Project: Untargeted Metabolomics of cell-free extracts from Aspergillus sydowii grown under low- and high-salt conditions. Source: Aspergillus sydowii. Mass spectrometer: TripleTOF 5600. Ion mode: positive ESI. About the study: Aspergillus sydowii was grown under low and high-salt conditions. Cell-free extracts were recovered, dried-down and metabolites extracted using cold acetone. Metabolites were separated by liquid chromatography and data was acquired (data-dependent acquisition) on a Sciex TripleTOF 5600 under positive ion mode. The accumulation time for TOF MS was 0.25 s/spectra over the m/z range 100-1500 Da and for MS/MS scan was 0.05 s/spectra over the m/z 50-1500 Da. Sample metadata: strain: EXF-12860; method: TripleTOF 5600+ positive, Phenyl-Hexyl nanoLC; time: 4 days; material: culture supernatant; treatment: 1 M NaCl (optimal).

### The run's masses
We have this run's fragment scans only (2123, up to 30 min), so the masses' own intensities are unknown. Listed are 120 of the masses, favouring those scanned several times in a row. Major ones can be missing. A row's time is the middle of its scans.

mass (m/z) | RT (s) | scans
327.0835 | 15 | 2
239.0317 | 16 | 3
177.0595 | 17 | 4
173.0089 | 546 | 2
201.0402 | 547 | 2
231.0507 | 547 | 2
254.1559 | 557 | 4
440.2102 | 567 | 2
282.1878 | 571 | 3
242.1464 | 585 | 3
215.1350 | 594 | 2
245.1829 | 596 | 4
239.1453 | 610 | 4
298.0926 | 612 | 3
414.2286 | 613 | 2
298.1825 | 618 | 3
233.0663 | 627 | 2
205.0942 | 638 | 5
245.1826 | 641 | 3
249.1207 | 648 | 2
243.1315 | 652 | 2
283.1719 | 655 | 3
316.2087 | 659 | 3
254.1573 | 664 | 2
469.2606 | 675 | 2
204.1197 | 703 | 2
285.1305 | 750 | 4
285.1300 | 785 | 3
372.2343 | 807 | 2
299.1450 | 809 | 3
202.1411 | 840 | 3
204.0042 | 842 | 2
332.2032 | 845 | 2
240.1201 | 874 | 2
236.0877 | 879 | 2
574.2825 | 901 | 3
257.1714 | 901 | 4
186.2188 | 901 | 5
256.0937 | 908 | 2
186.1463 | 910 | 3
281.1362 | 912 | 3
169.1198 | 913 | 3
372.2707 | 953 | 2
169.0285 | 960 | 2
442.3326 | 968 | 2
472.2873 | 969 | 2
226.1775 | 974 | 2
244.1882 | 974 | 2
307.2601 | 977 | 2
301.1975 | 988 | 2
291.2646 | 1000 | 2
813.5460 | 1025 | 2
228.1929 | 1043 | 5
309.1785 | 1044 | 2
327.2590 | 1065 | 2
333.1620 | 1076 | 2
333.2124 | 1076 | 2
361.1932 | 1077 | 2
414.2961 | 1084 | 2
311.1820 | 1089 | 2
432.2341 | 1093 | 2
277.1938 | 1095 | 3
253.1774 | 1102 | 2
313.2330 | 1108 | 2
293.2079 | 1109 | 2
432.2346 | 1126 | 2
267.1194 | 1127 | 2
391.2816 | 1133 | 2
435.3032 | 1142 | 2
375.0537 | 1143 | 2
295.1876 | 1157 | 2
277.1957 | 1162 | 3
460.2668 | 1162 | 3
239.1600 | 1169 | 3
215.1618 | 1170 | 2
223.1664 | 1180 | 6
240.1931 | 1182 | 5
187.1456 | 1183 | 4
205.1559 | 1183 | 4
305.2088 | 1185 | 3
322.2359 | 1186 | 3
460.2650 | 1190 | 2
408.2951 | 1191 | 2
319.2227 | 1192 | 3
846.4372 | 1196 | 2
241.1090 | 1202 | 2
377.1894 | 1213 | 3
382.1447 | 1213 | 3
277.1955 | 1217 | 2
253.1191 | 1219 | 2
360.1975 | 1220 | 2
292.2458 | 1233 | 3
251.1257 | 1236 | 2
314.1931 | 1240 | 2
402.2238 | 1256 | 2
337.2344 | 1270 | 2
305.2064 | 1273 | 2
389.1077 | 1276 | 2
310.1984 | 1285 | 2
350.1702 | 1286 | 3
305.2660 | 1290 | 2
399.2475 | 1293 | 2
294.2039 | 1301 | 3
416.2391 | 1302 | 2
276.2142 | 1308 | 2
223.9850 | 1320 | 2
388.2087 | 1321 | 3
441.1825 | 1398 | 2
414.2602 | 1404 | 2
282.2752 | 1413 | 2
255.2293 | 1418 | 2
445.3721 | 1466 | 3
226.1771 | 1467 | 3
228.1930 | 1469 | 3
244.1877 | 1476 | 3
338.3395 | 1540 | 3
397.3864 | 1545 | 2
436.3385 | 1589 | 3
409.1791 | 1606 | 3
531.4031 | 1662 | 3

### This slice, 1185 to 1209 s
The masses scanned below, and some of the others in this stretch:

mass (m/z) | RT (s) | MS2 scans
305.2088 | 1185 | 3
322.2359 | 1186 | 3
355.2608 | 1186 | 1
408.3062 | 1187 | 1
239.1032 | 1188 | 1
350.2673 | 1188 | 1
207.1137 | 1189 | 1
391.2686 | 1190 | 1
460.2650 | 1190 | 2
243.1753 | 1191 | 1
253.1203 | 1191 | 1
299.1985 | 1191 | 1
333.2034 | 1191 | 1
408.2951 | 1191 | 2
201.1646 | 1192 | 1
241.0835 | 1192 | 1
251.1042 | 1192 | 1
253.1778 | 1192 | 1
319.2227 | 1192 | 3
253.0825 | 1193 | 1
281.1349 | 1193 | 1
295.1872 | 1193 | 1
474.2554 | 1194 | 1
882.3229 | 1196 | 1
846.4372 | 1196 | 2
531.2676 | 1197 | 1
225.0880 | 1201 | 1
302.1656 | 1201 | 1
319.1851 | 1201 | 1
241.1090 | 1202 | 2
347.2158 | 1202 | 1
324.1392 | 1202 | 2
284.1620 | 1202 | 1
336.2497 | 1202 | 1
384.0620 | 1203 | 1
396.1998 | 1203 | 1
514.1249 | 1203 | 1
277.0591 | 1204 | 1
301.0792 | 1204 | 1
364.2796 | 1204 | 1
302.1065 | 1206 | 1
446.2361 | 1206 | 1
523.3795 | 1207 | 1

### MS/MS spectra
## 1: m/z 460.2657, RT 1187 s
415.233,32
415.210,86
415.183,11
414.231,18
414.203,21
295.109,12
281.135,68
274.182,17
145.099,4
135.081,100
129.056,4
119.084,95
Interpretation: Best ion formula, uncertain: C26H38NO6+.
Annotated peaks:
- 119.084 C9H11+
- 135.081 C9H11O+
- 145.099 C11H13+
- 274.182 C17H24NO2+
- 414.231 C24H32NO5+ (loss of C2H6O)
- 415.210 C24H31O6+ (loss of C2H7N)

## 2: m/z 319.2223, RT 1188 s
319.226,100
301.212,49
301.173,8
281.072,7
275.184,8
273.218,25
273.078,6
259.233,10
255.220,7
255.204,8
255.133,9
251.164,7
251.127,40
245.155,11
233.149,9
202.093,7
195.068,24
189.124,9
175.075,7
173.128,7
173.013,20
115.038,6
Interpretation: The ion is C20H31O3+. This scan alone may not settle the call.

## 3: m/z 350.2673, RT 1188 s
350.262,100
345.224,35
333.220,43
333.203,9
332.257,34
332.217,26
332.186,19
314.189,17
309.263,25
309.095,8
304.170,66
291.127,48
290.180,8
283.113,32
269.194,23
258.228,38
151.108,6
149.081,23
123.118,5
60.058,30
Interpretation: Precursor loses H2O to 332.257. Small ions: 123.118 C9H15+.

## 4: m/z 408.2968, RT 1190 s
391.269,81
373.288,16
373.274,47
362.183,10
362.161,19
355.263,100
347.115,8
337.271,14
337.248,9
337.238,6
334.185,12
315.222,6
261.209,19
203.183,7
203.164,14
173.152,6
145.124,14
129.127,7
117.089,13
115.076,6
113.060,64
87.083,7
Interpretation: Precursor loses NH3 to 391.269. Formula candidates: C24H39N3NaO+ 0.10.

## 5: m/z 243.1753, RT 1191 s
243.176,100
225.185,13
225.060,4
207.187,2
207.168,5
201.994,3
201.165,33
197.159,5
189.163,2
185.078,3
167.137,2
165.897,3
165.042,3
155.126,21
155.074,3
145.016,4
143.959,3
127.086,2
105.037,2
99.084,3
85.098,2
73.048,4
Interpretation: Precursor loses C2H2O to 201.165.

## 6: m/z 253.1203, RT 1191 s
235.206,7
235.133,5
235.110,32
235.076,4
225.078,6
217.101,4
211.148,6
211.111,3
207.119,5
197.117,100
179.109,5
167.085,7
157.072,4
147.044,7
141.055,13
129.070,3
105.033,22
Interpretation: Precursor loses H2O to 235.110. Formula candidates: C12H17N2O4+ 0.17.

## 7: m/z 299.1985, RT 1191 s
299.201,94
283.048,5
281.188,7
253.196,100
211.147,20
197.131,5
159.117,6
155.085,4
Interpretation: Best ion formula, uncertain: C20H27O2+.
Annotated peaks:
- 159.117 C12H15+
- 197.131 C15H17+
- 211.147 C16H19+ (loss of C4H8O2)
- 253.196 C19H25+ (loss of CH2O2)
- 281.188 C20H25O+ (loss of H2O)
- 299.201 precursor

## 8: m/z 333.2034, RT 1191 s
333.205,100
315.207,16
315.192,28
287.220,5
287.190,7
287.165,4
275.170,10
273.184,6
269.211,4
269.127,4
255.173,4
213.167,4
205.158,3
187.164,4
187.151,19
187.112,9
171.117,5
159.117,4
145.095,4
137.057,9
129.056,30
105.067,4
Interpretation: Best ion formula, uncertain: C18H30NaO4+. This ion alone may not settle the call.
Annotated peaks:
- 129.056 C6H9O3+
- 137.057 C6H10NaO2+
- 159.117 C12H15+
- 273.184 C16H26NaO2+ (loss of C2H4O2)
- 287.165 C16H24NaO3+ (loss of C2H6O)
- 315.192 C18H28NaO3+ (loss of H2O)
- 333.205 precursor

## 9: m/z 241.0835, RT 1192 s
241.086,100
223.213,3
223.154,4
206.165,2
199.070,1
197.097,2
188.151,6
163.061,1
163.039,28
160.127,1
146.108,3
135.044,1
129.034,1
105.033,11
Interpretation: Ion C15H13O3+, likely [M+H]+ of C15H12O3; structure open.
Annotated peaks:
- 105.033 C7H5O+
- 135.044 C8H7O2+
- 163.039 C9H7O3+ (loss of C6H6)
- 197.097 C14H13O+ (loss of CO2)
- 241.086 precursor

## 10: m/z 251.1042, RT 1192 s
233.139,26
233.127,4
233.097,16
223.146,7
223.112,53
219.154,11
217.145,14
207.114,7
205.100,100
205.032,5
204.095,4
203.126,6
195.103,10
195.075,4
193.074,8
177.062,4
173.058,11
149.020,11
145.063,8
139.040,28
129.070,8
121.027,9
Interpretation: Best ion formula, uncertain: C17H15O2+.
Annotated peaks:
- 121.027 C7H5O2+
- 129.070 C10H9+
- 173.058 C11H9O2+ (loss of C6H6)
- 205.100 C16H13+ (loss of CH2O2)
- 223.112 C16H15O+ (loss of CO)
- 233.097 C17H13O+ (loss of H2O)

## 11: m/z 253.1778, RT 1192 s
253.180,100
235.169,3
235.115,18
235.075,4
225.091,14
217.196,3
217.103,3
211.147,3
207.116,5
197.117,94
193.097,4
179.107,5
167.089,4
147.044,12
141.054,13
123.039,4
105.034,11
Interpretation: Precursor loses C4H8 to 197.117. Formula candidates: C15H25O3+ 0.39.

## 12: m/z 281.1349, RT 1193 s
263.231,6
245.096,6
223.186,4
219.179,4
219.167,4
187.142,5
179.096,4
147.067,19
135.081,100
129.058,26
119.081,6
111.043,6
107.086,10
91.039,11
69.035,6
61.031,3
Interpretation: Small ions: 107.086 C8H11+. Formula candidates: C10H21N2O7+ 0.13.

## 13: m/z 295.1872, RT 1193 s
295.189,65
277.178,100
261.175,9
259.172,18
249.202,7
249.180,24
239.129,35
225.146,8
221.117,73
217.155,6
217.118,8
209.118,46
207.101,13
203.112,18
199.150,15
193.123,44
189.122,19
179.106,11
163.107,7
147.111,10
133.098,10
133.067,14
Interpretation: Best ion formula, uncertain: C17H27O4+.
Annotated peaks:
- 179.106 C11H15O2+
- 193.123 C12H17O2+
- 199.150 C15H19+
- 207.101 C12H15O3+ (loss of C5H12O)
- 209.118 C12H17O3+ (loss of C5H10O)
- 221.117 C13H17O3+ (loss of C4H10O)
- 239.129 C13H19O4+ (loss of C4H8)
- 259.172 C17H23O2+ (loss of 2 H2O)
- 277.178 C17H25O3+ (loss of H2O)
- 295.189 precursor

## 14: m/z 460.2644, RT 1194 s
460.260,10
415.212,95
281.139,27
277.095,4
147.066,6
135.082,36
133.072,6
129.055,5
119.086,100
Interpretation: Best ion formula, uncertain: C26H38NO6+.
Annotated peaks:
- 119.086 C9H11+
- 129.055 C6H9O3+
- 135.082 C9H11O+
- 147.066 C6H11O4+
- 281.139 C15H21O5+
- 415.212 C24H31O6+ (loss of C2H7N)

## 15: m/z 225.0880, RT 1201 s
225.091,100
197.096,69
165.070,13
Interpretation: The ion is C15H13O2+.
Candidates for C15H14O3 [M+H-H2O]+, with the chance of each:
- methyl 2-hydroxy-2,2-diphenylacetate, COC(=O)C(O)(c1ccccc1)c1ccccc1 0.49
- not listed 0.51
Annotated peaks:
- 165.070 C13H9+ (loss of C2H4O2)
- 197.096 C14H13O+ (loss of CO)
- 225.091 precursor

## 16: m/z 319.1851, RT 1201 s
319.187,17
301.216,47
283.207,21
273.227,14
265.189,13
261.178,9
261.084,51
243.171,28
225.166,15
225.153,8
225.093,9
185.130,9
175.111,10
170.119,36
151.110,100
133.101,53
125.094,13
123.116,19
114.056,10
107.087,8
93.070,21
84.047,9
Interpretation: Ion C14H27N2O6+, likely [M+NH4]+ of C14H23NO6; structure open. This ion alone may not settle the call.
Annotated peaks:
- 93.070 C7H9+
- 107.087 C8H11+
- 114.056 C5H8NO2+
- 123.116 C9H15+
- 133.101 C10H13+
- 151.110 C10H15O+
- 170.119 C9H16NO2+
- 175.111 C12H15O+
- 185.130 C9H17N2O2+
- 243.171 C12H23N2O3+ (loss of C2H4O3)
- 319.187 precursor

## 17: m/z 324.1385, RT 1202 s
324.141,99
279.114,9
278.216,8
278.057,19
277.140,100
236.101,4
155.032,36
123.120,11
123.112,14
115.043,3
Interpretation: Appears at about the same time as scan 16, and together they fit one molecule, C14H23NO6, as [M+NH4]+ there and [M+Na]+ here. So this ion is probably C14H23NNaO6+.

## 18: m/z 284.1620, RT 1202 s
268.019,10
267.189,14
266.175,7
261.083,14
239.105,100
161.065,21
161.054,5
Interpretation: Best ion formula, uncertain: C16H23NNaO2+. This scan alone may not settle the call.
Annotated peaks:
- 239.105 C14H16NaO2+ (loss of C2H7N)

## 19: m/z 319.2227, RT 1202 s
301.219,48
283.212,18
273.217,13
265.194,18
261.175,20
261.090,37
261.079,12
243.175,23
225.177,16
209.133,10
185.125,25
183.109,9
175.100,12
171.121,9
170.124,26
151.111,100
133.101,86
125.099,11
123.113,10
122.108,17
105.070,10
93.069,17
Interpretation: Ion C20H31O3+, likely [M+H]+ of C20H30O3; structure open. This scan alone may not settle the call.
Annotated peaks:
- 93.069 C7H9+
- 105.070 C8H9+
- 133.101 C10H13+
- 151.111 C10H15O+
- 243.175 C17H23O+ (loss of C3H8O2)
- 265.194 C20H25+ (loss of 3 H2O)
- 301.219 C20H29O2+ (loss of H2O)

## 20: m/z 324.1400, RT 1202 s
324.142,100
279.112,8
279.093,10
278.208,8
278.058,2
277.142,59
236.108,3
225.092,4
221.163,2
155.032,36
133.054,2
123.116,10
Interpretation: Comes out with scan 16, and together they fit one molecule, C14H23NO6, as [M+NH4]+ there and [M+Na]+ here. That would make the ion C14H23NNaO6+.

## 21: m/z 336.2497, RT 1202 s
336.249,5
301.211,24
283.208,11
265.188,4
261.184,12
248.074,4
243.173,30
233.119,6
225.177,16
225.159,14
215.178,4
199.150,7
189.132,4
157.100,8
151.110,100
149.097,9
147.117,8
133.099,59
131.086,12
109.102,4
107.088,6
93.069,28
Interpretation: The ion is C20H34NO3+. This scan alone may not settle the call.
Annotated peaks:
- 93.069 C7H9+
- 131.086 C10H11+
- 133.099 C10H13+
- 147.117 C11H15+
- 149.097 C10H13O+
- 151.110 C10H15O+
- 157.100 C12H13+
- 215.178 C16H23+
- 243.173 C17H23O+
- 261.184 C17H25O2+ (loss of C3H9NO)
- 283.208 C20H27O+ (loss of 2 H2O + NH3)

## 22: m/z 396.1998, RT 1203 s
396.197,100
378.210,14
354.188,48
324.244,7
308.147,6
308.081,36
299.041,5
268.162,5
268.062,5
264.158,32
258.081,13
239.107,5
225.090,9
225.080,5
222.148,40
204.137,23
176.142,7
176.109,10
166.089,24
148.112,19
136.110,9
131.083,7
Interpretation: Precursor loses C2H2O to 354.188, C5H8O4 to 264.158.

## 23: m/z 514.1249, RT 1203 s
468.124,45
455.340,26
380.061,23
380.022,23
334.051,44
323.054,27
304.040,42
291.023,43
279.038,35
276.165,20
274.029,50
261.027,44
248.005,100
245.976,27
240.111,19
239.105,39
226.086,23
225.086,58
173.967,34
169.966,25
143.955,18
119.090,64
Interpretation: Precursor loses CH2O2 to 468.124.

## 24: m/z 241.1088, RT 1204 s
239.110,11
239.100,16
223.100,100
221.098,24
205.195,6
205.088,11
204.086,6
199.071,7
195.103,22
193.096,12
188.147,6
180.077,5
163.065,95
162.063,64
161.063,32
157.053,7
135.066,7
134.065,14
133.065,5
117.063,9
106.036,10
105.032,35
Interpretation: Precursor loses H2O to 223.100, 2 H2O to 205.088, CH2O2 to 195.103.

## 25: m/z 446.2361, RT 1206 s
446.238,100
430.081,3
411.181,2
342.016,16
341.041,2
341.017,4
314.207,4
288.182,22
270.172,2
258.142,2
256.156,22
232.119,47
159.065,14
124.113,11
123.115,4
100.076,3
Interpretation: Formula candidates: C21H36NO9+ 0.38.

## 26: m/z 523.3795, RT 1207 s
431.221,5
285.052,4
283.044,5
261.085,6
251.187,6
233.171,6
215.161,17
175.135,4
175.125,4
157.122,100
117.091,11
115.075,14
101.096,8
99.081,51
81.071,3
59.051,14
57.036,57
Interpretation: Ion C27H55O9+, likely [M+H]+ of C27H54O9; structure open. Class: Organooxygen compounds.
Candidates, with the chance of each:
- PPG (9), CC(O)COC(C)COC(C)COC(C)COC(C)COC(C)COC(C)COC(C)COC(C)CO as [M+H-H2O]+ 0.16
- C=CCOCC(C)OCC(C)OCC(C)OCC(C)OCC(C)OCC(C)OCC(C)OCC(C)O as [M+H]+ (in silico) 0.14
- C=CCOC(C)COC(C)COC(C)COC(C)COC(C)COC(C)COC(C)COC(C)CO as [M+H]+ (in silico) 0.03
- not listed 0.67
Annotated peaks:
- 59.051 C3H7O+
- 99.081 C6H11O+
- 101.096 C6H13O+
- 115.075 C6H11O2+
- 117.091 C6H13O2+
- 157.122 C9H17O2+
- 175.135 C9H19O3+
- 251.187 C12H27O5+

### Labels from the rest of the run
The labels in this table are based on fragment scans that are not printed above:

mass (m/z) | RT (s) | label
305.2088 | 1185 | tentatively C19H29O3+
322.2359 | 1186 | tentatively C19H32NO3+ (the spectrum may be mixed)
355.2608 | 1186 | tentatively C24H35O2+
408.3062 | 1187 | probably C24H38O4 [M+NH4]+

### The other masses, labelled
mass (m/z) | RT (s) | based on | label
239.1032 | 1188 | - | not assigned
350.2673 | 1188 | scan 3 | not assigned
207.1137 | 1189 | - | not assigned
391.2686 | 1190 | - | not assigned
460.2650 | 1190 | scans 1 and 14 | tentatively C26H38NO6+
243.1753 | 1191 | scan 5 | not assigned
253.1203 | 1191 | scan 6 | not assigned
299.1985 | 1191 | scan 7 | tentatively C20H27O2+
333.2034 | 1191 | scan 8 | tentatively C18H30NaO4+
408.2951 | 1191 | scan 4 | not assigned
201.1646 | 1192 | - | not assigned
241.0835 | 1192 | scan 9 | probably C15H12O3 [M+H]+
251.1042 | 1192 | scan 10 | tentatively C17H15O2+
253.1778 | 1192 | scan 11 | not assigned
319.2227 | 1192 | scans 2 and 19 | probably C20H30O3 [M+H]+
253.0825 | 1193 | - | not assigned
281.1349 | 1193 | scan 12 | not assigned
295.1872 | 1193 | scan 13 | tentatively C17H27O4+
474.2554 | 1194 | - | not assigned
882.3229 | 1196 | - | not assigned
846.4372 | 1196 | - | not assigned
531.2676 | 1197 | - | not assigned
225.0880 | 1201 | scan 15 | C15H13O2+
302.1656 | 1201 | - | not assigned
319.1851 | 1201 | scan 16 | probably C14H23NO6 [M+NH4]+
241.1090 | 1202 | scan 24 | not assigned
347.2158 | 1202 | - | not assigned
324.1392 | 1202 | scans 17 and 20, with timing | probably [M+Na]+ of the molecule that gives 319.1851 (C14H23NO6)
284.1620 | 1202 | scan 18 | tentatively C16H23NNaO2+
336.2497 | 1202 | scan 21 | probably C20H34NO3+
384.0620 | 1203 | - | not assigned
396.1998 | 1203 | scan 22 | not assigned
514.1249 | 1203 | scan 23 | not assigned
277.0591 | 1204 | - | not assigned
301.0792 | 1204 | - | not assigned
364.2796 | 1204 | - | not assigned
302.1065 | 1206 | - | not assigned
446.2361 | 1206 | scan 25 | not assigned
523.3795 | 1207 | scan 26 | probably C27H54O9 [M+H]+

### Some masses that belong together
- At 1201 s, 2 masses probably come from one molecule, C14H23NO6: 319.1851 [M+NH4]+ and 324.1392 [M+Na]+.